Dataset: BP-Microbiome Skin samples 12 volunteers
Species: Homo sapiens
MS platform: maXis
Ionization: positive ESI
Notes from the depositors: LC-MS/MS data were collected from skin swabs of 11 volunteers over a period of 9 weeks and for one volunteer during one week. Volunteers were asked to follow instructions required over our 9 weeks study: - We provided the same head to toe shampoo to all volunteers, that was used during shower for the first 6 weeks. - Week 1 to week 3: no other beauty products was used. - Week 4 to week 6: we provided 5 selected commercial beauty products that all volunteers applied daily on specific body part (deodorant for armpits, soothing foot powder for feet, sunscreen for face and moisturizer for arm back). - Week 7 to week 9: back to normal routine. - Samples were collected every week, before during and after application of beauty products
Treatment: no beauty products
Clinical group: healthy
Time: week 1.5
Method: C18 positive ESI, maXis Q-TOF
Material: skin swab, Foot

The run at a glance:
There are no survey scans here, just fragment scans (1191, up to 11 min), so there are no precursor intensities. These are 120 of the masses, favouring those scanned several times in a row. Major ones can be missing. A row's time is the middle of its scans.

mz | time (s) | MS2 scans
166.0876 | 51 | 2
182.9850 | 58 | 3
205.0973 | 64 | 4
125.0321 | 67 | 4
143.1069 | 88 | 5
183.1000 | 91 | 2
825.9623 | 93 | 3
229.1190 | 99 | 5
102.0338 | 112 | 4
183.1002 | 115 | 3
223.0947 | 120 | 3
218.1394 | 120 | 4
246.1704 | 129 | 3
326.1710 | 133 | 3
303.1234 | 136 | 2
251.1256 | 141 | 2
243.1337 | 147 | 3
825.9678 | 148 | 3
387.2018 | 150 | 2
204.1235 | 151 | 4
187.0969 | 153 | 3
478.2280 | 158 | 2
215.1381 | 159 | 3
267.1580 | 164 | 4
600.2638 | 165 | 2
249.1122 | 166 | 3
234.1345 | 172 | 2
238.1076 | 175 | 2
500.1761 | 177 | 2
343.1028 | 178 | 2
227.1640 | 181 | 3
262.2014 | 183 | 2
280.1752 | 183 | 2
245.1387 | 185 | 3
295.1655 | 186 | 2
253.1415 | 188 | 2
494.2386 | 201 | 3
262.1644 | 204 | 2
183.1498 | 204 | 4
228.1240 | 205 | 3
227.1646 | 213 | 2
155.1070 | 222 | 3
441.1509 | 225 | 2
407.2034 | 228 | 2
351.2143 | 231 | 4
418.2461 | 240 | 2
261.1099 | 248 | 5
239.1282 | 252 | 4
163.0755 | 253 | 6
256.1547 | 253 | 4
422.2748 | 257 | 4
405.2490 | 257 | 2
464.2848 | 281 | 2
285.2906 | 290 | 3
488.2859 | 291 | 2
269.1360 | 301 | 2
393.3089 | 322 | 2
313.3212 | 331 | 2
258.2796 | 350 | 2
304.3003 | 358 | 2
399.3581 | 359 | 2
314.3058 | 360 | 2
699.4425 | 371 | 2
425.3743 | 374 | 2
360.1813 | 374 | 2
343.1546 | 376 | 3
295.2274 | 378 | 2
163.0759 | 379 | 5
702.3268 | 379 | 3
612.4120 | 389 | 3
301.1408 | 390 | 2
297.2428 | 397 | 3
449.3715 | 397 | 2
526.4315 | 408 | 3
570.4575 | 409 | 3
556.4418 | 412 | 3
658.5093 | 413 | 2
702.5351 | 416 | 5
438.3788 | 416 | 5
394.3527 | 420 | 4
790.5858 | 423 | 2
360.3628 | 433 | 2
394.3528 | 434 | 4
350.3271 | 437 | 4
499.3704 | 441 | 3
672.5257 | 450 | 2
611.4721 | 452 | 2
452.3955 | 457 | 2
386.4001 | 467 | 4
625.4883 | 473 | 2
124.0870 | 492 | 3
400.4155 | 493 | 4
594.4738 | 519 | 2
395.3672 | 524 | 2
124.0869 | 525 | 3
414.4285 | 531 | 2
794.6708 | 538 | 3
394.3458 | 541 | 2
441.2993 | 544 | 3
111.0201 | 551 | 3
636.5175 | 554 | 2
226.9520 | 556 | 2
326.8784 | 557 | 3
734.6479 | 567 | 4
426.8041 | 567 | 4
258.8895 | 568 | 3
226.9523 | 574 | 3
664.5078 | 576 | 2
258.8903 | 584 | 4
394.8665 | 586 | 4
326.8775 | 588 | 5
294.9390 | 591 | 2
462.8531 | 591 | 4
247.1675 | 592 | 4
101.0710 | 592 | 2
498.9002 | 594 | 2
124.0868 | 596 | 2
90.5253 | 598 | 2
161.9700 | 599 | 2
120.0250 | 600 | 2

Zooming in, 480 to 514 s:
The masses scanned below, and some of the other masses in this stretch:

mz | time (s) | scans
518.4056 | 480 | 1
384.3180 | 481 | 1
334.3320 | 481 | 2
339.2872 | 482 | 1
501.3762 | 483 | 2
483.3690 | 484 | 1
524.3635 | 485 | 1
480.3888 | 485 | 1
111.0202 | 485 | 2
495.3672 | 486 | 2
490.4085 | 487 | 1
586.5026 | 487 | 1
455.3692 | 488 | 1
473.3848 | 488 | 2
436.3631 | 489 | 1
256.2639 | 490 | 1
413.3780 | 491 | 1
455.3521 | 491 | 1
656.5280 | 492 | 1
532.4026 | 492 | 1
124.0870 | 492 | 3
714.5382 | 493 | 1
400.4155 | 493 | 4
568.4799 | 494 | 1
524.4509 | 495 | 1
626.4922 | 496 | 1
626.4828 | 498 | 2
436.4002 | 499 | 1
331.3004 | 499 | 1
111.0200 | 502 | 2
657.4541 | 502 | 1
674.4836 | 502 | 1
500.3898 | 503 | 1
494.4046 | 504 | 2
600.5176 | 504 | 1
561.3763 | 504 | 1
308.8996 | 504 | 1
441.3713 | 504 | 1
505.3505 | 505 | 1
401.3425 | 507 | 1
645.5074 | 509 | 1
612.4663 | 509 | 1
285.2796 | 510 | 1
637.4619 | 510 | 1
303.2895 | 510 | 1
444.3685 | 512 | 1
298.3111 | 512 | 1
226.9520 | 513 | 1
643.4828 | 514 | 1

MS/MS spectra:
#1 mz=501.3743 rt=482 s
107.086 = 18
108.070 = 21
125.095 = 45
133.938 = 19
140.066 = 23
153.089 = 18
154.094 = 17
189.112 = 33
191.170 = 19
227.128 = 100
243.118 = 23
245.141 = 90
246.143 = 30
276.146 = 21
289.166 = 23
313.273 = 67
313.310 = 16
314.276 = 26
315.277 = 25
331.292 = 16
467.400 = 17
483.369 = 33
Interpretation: Ion formula probably C28H53O7+. This ion alone may not settle the call. Some main peaks are unassigned, so the spectrum may be mixed.

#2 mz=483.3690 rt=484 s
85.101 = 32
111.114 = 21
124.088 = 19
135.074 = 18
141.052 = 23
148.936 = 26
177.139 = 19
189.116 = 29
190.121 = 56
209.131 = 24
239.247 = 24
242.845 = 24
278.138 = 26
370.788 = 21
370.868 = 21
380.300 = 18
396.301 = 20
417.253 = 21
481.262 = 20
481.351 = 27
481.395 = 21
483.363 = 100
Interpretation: Ion formula probably C28H51O6+. May be an in-source fragment. Some main peaks are unassigned, so the spectrum may be mixed.

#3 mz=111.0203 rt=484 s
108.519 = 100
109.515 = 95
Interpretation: Ion formula probably C2H8O3P+. A better scan would help confirm this. Some main peaks are unassigned, so the spectrum may be mixed.

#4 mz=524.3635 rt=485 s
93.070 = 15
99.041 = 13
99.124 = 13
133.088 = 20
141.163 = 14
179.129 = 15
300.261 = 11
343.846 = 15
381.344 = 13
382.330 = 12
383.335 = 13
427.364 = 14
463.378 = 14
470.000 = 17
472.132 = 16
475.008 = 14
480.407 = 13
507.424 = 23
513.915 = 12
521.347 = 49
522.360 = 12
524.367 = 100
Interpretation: Small ions: 141.163 C10H21+, 93.070 C7H9+. Formula: undetermined. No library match.

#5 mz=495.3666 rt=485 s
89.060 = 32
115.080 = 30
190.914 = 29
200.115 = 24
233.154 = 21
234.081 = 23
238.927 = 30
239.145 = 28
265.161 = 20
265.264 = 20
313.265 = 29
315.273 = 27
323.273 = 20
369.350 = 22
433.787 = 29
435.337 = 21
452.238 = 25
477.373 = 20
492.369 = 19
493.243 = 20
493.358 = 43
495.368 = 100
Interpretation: Small ions: 89.060 C4H9O2+. Formula: undetermined. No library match.

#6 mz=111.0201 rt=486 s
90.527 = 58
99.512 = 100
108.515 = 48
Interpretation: Ion formula probably C2H8O3P+. A better scan would help confirm this. Some main peaks are unassigned, so the spectrum may be mixed.

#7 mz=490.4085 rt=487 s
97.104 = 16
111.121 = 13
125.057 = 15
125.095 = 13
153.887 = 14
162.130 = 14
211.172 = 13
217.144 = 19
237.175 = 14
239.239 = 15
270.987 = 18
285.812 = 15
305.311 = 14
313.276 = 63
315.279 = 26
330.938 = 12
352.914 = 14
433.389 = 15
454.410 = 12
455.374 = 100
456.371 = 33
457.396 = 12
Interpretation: Candidate ion formulas, none certain: C27H56NO6+ 0.43. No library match.

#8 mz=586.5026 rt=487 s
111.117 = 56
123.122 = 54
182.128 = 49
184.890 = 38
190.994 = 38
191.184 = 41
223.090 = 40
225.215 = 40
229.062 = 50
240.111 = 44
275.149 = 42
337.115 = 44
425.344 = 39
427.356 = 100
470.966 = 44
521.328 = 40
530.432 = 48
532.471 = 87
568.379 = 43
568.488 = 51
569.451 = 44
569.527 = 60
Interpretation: Ion formula probably C34H68NO6+. A better scan would help confirm this. Some main peaks are unassigned, so the spectrum may be mixed.

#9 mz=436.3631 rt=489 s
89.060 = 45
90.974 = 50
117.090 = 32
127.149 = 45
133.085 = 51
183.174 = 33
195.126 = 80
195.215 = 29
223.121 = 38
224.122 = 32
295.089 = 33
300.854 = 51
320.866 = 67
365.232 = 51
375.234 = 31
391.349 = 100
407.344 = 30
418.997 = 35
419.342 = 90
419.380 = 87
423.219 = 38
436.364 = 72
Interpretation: Small ions: 127.149 C9H19+, 89.060 C4H9O2+. Formula: undetermined. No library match.

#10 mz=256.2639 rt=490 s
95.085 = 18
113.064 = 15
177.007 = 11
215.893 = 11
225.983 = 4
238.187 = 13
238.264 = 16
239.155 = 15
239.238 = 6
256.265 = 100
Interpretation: Ion formula probably C16H34NO+.

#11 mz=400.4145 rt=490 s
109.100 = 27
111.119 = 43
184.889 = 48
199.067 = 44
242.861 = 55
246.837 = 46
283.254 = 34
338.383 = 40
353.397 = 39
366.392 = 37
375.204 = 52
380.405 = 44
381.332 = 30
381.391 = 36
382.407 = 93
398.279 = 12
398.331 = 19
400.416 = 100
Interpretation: Ion formula probably C25H54NO2+. A better scan would help confirm this. Some main peaks are unassigned, so the spectrum may be mixed.

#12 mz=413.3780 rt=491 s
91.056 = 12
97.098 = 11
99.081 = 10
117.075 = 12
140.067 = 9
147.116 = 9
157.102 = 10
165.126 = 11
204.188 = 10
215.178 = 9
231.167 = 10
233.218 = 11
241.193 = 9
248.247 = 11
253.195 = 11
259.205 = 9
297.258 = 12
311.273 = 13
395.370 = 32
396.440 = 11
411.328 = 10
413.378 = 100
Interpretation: Ion formula probably C29H49O+.

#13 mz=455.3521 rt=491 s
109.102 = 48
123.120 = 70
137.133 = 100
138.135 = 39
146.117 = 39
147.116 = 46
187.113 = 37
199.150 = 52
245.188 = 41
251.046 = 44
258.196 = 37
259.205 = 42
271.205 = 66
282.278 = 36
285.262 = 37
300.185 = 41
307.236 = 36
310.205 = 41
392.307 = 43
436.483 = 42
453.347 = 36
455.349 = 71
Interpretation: Ion formula probably C30H47O3+. Some main peaks are unassigned, so the spectrum may be mixed.

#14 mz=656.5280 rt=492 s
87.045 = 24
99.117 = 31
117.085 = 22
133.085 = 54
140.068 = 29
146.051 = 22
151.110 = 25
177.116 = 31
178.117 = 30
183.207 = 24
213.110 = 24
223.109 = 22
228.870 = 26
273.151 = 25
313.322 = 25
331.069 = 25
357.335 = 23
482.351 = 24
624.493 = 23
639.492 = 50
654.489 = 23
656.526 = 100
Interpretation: Ion formula probably C34H74NO10+. A better scan would help confirm this. Some main peaks are unassigned, so the spectrum may be mixed.

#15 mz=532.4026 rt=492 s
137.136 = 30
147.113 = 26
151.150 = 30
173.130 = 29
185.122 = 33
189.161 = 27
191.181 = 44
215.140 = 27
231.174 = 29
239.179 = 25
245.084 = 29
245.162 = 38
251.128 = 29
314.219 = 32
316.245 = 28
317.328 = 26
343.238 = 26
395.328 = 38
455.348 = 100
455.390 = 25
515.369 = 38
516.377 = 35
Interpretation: Ion formula probably C32H54NO5+.

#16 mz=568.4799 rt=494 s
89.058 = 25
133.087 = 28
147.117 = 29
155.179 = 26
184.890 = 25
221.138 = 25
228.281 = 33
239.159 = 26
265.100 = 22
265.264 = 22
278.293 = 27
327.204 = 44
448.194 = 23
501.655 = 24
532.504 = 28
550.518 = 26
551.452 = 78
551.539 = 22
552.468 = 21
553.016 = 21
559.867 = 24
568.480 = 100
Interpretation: Ion formula C30H66NO8+; adduct and structure open. A better scan would help confirm this. Some main peaks are unassigned, so the spectrum may be mixed.

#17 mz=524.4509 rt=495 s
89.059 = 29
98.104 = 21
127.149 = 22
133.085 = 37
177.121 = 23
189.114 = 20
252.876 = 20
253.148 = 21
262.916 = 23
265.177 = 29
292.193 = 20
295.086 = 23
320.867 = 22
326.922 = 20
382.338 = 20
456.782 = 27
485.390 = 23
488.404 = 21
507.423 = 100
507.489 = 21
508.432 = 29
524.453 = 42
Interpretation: Ion formula probably C28H62NO7+. A better scan would help confirm this. Some main peaks are unassigned, so the spectrum may be mixed.

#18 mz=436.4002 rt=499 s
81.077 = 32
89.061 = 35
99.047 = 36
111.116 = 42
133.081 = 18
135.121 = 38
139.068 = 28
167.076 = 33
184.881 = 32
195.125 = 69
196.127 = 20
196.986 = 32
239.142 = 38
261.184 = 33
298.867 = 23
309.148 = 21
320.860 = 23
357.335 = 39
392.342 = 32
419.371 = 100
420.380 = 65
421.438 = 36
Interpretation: [M+NH4]+ of C24H50O5; a weak lead is 2-[2-[2-(2-hexadecoxyethoxy)ethoxy]ethoxy]ethanol, CCCCCCCCCCCCCCCCOCCOCCOCCOCCO or something close to it.

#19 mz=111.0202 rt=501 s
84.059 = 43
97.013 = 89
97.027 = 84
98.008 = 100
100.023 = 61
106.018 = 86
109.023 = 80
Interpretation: Ion formula probably C2H8O3P+. A better scan would help confirm this. Some main peaks are unassigned, so the spectrum may be mixed.

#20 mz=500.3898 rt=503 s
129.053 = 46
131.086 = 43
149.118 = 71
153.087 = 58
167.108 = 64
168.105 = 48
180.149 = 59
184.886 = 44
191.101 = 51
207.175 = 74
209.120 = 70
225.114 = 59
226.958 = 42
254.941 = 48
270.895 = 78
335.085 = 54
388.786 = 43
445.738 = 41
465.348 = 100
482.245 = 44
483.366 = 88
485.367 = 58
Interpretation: Small ions: 167.108 C10H15O2+, 131.086 C10H11+. Formula: undetermined. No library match.

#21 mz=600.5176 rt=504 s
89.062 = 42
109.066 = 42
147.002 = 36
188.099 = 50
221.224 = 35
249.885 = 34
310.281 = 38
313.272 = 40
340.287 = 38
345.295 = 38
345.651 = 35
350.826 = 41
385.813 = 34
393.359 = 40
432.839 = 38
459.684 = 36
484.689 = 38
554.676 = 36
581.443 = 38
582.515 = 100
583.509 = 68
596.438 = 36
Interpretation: Ion formula probably C35H70NO6+. A better scan would help confirm this. Some main peaks are unassigned, so the spectrum may be mixed.

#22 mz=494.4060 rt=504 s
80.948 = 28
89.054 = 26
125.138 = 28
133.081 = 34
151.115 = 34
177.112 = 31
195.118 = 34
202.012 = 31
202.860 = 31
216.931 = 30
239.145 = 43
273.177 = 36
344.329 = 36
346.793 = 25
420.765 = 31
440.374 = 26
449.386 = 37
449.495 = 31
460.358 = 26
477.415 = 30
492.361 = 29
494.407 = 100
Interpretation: Mass differences fit CH3NO to 449.386, 3 H2O to 440.374. Formula: undetermined. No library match.

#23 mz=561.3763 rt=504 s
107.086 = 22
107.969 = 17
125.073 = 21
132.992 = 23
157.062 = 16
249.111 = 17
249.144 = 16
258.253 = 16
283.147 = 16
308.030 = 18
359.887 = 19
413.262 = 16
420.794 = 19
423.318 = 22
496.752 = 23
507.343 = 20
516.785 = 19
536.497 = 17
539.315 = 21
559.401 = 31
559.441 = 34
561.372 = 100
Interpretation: Mass differences fit 3 H2O to 507.343. Small ions: 107.086 C8H11+. Formula: undetermined. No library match.

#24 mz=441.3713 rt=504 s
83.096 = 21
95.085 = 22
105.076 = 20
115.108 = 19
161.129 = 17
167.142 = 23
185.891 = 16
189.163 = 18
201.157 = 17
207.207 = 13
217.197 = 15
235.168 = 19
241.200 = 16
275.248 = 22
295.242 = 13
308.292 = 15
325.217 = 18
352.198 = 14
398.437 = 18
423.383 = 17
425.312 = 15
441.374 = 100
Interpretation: Ion formula probably C30H49O2+. A better scan would help confirm this. Some main peaks are unassigned, so the spectrum may be mixed.

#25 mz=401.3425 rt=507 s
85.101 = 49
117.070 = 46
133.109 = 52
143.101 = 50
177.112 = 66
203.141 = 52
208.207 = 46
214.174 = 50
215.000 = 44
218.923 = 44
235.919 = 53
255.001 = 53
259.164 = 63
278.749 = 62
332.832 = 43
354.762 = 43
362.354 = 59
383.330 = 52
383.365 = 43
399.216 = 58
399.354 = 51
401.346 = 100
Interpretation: Mass differences fit H2O to 383.330. Small ions: 117.070 C9H9+, 85.101 C6H13+. Formula: undetermined. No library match.

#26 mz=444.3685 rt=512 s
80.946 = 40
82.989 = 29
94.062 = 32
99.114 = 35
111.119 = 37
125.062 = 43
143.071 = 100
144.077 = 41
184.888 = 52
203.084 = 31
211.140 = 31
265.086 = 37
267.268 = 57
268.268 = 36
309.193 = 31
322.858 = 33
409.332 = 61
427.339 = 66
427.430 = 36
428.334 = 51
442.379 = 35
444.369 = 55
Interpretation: Ion formula probably C25H50NO5+. A better scan would help confirm this. Some main peaks are unassigned, so the spectrum may be mixed.

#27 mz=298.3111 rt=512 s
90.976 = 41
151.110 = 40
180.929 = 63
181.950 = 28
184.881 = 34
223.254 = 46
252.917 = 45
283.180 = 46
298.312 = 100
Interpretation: Ion formula probably C19H40NO+. Some main peaks are unassigned, so the spectrum may be mixed.

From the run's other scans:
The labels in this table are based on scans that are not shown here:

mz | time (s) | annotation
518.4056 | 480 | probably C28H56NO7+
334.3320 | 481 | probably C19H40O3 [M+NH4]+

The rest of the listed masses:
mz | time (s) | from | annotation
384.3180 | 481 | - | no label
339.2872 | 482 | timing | probably [M+Na]+ of the molecule that gives 334.3320 (C19H40O3)
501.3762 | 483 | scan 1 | tentatively C28H53O7+ (the spectrum may be mixed)
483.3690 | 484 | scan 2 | tentatively C28H51O6+ (the spectrum may be mixed)
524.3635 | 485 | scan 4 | no label
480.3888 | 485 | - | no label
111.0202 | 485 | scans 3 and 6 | tentatively C2H8O3P+ (the spectrum may be mixed)
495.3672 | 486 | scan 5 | no label
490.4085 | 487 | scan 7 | no label
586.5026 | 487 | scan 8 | tentatively C34H68NO6+ (the spectrum may be mixed)
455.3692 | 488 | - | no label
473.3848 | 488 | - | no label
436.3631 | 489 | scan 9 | no label
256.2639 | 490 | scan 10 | tentatively C16H34NO+
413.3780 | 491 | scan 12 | tentatively C29H49O+
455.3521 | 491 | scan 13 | tentatively C30H47O3+ (the spectrum may be mixed)
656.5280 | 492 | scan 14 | tentatively C34H74NO10+ (the spectrum may be mixed)
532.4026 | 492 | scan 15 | tentatively C32H54NO5+
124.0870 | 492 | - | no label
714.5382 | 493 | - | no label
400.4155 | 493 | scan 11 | tentatively C25H54NO2+ (the spectrum may be mixed)
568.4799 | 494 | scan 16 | probably C30H66NO8+ (the spectrum may be mixed)
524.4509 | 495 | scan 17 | tentatively C28H62NO7+ (the spectrum may be mixed)
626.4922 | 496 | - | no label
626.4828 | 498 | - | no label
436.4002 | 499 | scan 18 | tentatively 2-[2-[2-(2-hexadecoxyethoxy)ethoxy]ethoxy]ethanol or an isomer, C24H50O5 [M+NH4]+, usually a lab contaminant
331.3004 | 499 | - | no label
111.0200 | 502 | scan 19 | tentatively C2H8O3P+ (the spectrum may be mixed)
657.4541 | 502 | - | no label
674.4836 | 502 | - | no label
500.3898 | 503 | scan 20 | no label
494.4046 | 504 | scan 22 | no label
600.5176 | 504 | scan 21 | tentatively C35H70NO6+ (the spectrum may be mixed)
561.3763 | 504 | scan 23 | no label
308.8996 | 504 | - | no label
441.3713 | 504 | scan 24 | tentatively C30H49O2+ (the spectrum may be mixed)
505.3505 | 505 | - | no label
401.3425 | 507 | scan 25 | no label
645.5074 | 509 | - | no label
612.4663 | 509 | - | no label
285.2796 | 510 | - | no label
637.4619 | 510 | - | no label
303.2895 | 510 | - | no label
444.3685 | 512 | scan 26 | tentatively C25H50NO5+ (the spectrum may be mixed)
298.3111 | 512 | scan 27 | tentatively C19H40NO+ (the spectrum may be mixed)
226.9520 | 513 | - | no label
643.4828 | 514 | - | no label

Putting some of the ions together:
- At 481 s, 2 masses probably come from one molecule, C19H40O3: 334.3320 [M+NH4]+ and 339.2872 [M+Na]+.